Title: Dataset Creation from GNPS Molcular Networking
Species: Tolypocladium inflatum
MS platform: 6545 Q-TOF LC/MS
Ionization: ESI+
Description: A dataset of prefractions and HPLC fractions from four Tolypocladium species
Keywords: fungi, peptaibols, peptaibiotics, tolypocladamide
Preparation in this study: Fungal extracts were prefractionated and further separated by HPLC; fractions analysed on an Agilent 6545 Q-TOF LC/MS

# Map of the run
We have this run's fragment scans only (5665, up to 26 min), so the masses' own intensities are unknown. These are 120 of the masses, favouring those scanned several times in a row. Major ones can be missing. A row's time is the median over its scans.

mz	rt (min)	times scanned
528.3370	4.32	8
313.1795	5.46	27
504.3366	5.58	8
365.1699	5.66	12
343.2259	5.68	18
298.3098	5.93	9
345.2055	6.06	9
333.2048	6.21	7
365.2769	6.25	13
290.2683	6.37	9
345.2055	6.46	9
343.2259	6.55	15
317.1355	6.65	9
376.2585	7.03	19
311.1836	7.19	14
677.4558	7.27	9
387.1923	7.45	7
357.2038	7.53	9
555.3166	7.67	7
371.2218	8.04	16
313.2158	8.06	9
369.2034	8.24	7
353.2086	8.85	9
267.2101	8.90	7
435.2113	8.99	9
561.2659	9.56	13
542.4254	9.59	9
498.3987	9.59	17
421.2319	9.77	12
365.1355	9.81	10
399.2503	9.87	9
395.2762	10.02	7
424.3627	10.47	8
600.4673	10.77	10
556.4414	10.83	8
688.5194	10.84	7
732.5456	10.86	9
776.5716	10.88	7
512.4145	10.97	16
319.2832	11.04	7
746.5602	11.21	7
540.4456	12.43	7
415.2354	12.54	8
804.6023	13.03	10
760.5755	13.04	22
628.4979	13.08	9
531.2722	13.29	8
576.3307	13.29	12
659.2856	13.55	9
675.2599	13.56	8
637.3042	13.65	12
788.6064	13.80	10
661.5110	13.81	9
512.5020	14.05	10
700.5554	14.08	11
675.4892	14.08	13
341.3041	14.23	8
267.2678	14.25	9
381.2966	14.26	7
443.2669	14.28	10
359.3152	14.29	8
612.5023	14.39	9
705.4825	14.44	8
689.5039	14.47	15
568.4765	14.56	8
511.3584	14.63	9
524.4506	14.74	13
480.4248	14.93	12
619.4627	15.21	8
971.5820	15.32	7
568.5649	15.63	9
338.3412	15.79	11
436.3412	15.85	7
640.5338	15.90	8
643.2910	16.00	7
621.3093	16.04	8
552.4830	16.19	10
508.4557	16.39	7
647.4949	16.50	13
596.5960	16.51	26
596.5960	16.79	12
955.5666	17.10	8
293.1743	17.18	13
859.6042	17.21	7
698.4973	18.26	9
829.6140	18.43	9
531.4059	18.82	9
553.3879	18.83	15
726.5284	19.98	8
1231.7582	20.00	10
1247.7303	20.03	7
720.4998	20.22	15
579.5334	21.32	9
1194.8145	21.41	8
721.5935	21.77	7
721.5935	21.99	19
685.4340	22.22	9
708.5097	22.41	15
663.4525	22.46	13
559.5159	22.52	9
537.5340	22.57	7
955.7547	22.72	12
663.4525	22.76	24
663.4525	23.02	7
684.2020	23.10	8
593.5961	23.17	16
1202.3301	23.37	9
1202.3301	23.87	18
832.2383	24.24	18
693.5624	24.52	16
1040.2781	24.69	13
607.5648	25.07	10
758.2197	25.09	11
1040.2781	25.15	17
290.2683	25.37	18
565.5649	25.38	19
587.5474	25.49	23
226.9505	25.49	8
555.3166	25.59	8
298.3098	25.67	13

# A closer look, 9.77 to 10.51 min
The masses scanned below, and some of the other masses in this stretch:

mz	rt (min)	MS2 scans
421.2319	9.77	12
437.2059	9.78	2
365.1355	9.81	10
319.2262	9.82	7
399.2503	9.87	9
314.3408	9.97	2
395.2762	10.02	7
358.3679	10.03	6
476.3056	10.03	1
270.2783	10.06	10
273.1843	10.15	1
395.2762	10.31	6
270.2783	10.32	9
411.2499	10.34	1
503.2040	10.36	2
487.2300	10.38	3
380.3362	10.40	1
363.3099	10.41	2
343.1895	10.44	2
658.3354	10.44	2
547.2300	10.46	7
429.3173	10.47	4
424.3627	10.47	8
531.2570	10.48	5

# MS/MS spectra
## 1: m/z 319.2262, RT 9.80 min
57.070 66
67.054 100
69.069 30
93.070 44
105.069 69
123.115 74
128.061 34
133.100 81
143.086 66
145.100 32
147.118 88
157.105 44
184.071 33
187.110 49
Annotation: By mass alone: 143.086 C11H11+, 133.100 C10H13+, 93.070 C7H9+, 69.069 C5H9+, 67.054 C5H7+, 57.070 C4H9+. No formula scored well. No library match.

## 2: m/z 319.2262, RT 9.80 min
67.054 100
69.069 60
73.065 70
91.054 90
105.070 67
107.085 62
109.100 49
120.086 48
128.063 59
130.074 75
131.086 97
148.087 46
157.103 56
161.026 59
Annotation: Composition C20H31O3+; not identified further. Estimated probability 1.00.
Assigned peaks: 131.086 C10H11+; 128.063 C10H8+•; 109.100 C8H13+; 107.085 C8H11+; 105.070 C8H9+; 91.054 C7H7+; 73.065 C4H9O+; 69.069 C5H9+; 67.054 C5H7+

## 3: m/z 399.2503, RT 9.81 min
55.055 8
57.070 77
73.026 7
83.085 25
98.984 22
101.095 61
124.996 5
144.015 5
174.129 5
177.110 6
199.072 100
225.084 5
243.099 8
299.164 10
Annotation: Best structure, with high confidence: Tri(butoxyethyl)phosphate, CCCCOCCOP(=O)(OCCOCCCC)OCCOCCCC (C18H39O7P, [M+H]+). Estimated probability 0.95. Class: Organic phosphoric acids and derivatives.
Assigned peaks: 243.099 C8H20O6P+; 199.072 C6H16O5P+; 101.095 C6H13O+ (piece *CCOCCCC); 98.984 H4O4P+; 83.085 C6H11+; 57.070 C4H9+ (piece *CCCC); 55.055 C4H7+
Structure candidates for C18H39O7P [M+H]+, most likely first: Tri(butoxyethyl)phosphate, CCCCOCCOP(=O)(OCCOCCCC)OCCOCCCC: 0.95; none of these: 0.05

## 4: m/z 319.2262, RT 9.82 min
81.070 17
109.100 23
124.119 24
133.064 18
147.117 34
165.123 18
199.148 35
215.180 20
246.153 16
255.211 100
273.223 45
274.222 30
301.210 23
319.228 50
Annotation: Composition C20H31O3+; not identified further. Estimated probability 1.00. Class: Prenol lipids.
Assigned peaks: 319.228 C20H31O3+ precursor; 255.211 C19H27+ (loss of CH2O2 + H2O); 215.180 C16H23+; 199.148 C15H19+; 147.117 C11H15+; 133.064 C9H9O+; 109.100 C8H13+; 81.070 C6H9+

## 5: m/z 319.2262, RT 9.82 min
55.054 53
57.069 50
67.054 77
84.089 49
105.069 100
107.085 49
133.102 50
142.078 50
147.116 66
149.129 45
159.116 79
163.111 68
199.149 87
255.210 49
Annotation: Composition C20H31O3+; not identified further. Estimated probability 1.00.
Assigned peaks: 255.210 C19H27+ (loss of CH2O2 + H2O); 199.149 C15H19+; 163.111 C11H15O+; 147.116 C11H15+; 142.078 C11H10+•; 133.102 C10H13+; 107.085 C8H11+; 105.069 C8H9+; 67.054 C5H7+; 57.069 C4H9+; 55.054 C4H7+

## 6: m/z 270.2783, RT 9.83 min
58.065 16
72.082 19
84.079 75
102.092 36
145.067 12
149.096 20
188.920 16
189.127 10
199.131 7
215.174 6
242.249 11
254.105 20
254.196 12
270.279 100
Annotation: Composition C17H36NO+; not identified further. This scan alone may not settle the call.

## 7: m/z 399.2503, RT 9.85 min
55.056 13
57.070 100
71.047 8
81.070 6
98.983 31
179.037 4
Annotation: Tentatively Tri(butoxyethyl)phosphate, CCCCOCCOP(=O)(OCCOCCCC)OCCOCCCC (C18H39O7P, [M+H]+). Estimated probability 0.52.
Assigned peaks: 98.983 H4O4P+; 81.070 C6H9+; 57.070 C4H9+
Structure candidates for C18H39O7P [M+H]+, most likely first: Tri(butoxyethyl)phosphate, CCCCOCCOP(=O)(OCCOCCCC)OCCOCCCC: 0.52; tris[2-(2-methylpropoxy)ethyl] phosphate, CC(C)COCCOP(=O)(OCCOCC(C)C)OCCOCC(C)C: 0.22; tris(2-butan-2-yloxyethyl) phosphate, CCC(C)OCCOP(=O)(OCCOC(C)CC)OCCOC(C)CC: 0.03; none of these: 0.23

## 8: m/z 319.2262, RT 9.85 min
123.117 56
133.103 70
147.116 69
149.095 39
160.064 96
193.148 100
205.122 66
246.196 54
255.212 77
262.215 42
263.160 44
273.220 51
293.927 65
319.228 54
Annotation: C20H31O3+; most likely C20H30O3 as [M+H]+. No structure assigned.

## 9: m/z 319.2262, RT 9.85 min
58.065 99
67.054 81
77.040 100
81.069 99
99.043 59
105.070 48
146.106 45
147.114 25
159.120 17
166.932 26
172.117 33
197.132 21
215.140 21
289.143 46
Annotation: Ion formula probably C20H31O3+.

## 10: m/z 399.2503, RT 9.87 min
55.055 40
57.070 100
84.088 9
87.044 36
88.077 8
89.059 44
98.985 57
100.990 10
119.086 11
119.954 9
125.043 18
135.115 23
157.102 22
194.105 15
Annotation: Tentatively Tri(butoxyethyl)phosphate, CCCCOCCOP(=O)(OCCOCCCC)OCCOCCCC (C18H39O7P, [M+H]+). Estimated probability 0.54. Class: Organic phosphoric acids and derivatives.
Assigned peaks: 157.102 C12H13+; 119.086 C9H11+; 98.985 H4O4P+; 89.059 C4H9O2+; 87.044 C4H7O2+; 57.070 C4H9+
Structure candidates for C18H39O7P [M+H]+, most likely first: Tri(butoxyethyl)phosphate, CCCCOCCOP(=O)(OCCOCCCC)OCCOCCCC: 0.54; tris[2-(2-methylpropoxy)ethyl] phosphate, CC(C)COCCOP(=O)(OCCOCC(C)C)OCCOCC(C)C: 0.08; tris(2-butan-2-yloxyethyl) phosphate, CCC(C)OCCOP(=O)(OCCOC(C)CC)OCCOC(C)CC: 0.04; none of these: 0.34

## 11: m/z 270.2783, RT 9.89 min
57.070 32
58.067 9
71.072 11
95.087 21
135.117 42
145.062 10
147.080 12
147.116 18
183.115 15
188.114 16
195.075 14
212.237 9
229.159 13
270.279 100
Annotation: Ion formula probably C17H36NO+.

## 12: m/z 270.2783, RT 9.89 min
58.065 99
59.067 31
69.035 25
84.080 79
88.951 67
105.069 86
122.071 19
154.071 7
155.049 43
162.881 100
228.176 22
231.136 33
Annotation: Composition C17H36NO+; not identified further. This scan alone may not settle the call.

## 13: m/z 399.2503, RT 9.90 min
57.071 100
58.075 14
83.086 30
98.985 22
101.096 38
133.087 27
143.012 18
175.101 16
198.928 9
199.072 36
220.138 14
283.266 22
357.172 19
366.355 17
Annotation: Tentatively Tri(butoxyethyl)phosphate, CCCCOCCOP(=O)(OCCOCCCC)OCCOCCCC (C18H39O7P, [M+H]+). Estimated probability 0.54. Class: Organic phosphoric acids and derivatives.
Assigned peaks: 199.072 C6H16O5P+; 101.096 C6H13O+; 98.985 H4O4P+; 83.086 C6H11+; 57.071 C4H9+
Structure candidates for C18H39O7P [M+H]+, most likely first: Tri(butoxyethyl)phosphate, CCCCOCCOP(=O)(OCCOCCCC)OCCOCCCC: 0.54; tris[2-[(2-methylpropan-2-yl)oxy]ethyl] phosphate, CC(C)(C)OCCOP(=O)(OCCOC(C)(C)C)OCCOC(C)(C)C: 0.07; none of these: 0.39

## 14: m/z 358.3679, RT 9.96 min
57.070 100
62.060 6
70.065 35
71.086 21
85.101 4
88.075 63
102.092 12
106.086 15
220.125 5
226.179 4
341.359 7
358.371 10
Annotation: Composition C22H48NO2+; not identified further. Estimated probability 1.00.
Assigned peaks: 358.371 C22H48NO2+ precursor; 85.101 C6H13+; 71.086 C5H11+; 57.070 C4H9+

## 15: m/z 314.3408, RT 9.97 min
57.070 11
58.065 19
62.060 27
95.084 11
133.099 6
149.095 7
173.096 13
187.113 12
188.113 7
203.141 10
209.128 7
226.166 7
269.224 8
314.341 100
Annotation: Composition C20H44NO+; not identified further. This scan alone may not settle the call.

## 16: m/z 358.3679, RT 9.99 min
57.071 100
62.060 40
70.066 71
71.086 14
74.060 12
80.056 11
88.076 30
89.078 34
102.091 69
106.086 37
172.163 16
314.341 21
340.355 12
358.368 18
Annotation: Composition C22H48NO2+; not identified further. Estimated probability 1.00. Class: Fatty Acyls.
Assigned peaks: 358.368 C22H48NO2+ precursor; 340.355 C22H46NO+ (loss of H2O); 314.341 C20H44NO+ (loss of C2H4O); 71.086 C5H11+; 57.071 C4H9+

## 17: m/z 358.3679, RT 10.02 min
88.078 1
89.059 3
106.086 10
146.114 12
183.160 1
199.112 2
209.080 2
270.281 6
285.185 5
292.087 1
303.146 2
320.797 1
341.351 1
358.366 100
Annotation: Composition C22H48NO2+; not identified further. This scan alone may not settle the call.

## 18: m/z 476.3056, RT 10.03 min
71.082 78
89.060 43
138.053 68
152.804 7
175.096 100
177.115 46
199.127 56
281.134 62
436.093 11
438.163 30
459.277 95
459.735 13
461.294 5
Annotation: Mass differences fit NH3 to 459.277. By mass alone: 89.060 C4H9O2+. Possible markers: 89.060 (polyethylene glycol unit). No formula scored well. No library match.

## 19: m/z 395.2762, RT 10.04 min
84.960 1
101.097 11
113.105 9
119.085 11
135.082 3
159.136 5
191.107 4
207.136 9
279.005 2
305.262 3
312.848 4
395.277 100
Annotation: By mass alone: 119.085 C9H11+, 101.097 C6H13O+. No formula scored well. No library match.

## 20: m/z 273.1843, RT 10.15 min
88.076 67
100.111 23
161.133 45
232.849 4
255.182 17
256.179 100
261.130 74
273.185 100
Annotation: By mass alone: 161.133 C12H17+, 100.111 C6H14N+. No formula scored well. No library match.

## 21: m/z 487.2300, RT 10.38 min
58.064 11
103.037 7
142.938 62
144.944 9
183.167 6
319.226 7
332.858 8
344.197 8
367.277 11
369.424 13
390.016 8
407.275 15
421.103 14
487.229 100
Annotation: Mass differences fit SO3 to 407.275. By mass alone: 58.064 C3H8N+. No formula scored well. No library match.

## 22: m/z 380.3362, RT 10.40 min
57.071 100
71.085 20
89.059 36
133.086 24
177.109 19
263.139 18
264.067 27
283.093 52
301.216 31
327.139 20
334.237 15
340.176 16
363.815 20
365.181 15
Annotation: [M+NH4]+ of C20H42O5; probably 3,6,9,12-Tetraoxatetracosan-1-ol, CCCCCCCCCCCCOCCOCCOCCOCCO or a near isomer. Some main peaks are unassigned, so the spectrum may be mixed.

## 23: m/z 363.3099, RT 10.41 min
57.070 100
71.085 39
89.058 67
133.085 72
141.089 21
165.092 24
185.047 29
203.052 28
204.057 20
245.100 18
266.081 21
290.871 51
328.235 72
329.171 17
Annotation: Comes out with scan 22, and together they fit one molecule, C20H42O5, as [M+NH4]+ there and [M+H]+ here. [M+H]+ of C20H42O5; probably 3,6,9,12-Tetraoxatetracosan-1-ol, CCCCCCCCCCCCOCCOCCOCCOCCO or a near isomer. Some main peaks are unassigned, so the spectrum may be mixed.

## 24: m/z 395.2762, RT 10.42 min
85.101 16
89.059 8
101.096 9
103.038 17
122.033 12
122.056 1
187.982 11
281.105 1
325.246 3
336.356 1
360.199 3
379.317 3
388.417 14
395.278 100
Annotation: By mass alone: 101.096 C6H13O+, 89.059 C4H9O2+, 85.101 C6H13+. Possible markers: 89.059 (polyethylene glycol unit). No formula scored well. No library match.

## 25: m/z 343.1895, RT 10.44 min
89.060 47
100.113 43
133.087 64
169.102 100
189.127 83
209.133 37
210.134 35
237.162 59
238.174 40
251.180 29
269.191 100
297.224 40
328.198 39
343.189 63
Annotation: Ion formula probably C21H27O4+. This scan alone may not settle the call.

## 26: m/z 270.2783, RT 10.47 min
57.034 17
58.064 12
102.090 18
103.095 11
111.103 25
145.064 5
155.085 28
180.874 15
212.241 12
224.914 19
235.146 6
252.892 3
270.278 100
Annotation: Composition C17H36NO+; not identified further. This scan alone may not settle the call.

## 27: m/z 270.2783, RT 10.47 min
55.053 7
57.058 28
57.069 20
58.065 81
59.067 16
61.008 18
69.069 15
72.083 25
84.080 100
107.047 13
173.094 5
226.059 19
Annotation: Composition C17H36NO+; not identified further. Estimated probability 1.00.
Assigned peaks: 84.080 C5H10N+; 69.069 C5H9+; 58.065 C3H8N+; 57.069 C4H9+; 55.053 C4H7+

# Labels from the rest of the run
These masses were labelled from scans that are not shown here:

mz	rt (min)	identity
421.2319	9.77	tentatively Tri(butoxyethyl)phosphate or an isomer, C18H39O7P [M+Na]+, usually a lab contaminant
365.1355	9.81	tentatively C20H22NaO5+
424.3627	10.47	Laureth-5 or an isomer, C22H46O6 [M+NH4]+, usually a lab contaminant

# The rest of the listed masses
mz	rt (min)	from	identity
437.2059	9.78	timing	probably [M+K]+ of the molecule that gives 421.2319 (tentatively Tri(butoxyethyl)phosphate or an isomer), usually a lab contaminant
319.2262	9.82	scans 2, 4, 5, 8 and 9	probably C20H30O3 [M+H]+
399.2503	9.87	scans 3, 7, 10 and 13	Tri(butoxyethyl)phosphate, C18H39O7P [M+H]+, usually a lab contaminant
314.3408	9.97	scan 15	probably C20H44NO+
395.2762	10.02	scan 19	unassigned
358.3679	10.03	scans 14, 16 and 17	C22H48NO2+
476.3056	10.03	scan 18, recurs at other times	unassigned (perhaps background, or a peak's tail)
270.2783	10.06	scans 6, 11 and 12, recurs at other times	probably C17H36NO+ (perhaps background, or a peak's tail)
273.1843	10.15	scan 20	unassigned
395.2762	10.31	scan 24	unassigned
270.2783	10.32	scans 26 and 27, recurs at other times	probably C17H36NO+ (perhaps background, or a peak's tail)
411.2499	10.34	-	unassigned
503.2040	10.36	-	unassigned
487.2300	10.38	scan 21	unassigned
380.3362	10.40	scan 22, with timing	probably [M+NH4]+ of the molecule that gives 363.3099 (likely 3,6,9,12-Tetraoxatetracosan-1-ol or an isomer), usually a lab contaminant
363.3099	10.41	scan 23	likely 3,6,9,12-Tetraoxatetracosan-1-ol or an isomer, C20H42O5 [M+H]+ (the spectrum may be mixed), usually a lab contaminant
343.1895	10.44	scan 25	tentatively C21H27O4+
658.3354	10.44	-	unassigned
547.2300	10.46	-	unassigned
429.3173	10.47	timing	probably [M+Na]+ of the molecule that gives 424.3627 (Laureth-5 or an isomer), usually a lab contaminant
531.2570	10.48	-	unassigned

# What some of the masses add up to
- At 9.77 min, 2 masses probably come from one molecule, tentatively Tri(butoxyethyl)phosphate or an isomer (C18H39O7P), usually a lab contaminant: 421.2319 [M+Na]+ and 437.2059 [M+K]+.
- At 10.41 min, 2 masses probably come from one molecule, likely 3,6,9,12-Tetraoxatetracosan-1-ol or an isomer (C20H42O5), usually a lab contaminant: 363.3099 [M+H]+ and 380.3362 [M+NH4]+.
- At 10.47 min, 2 masses probably come from one molecule, Laureth-5 or an isomer (C22H46O6), usually a lab contaminant: 424.3627 [M+NH4]+ and 429.3173 [M+Na]+.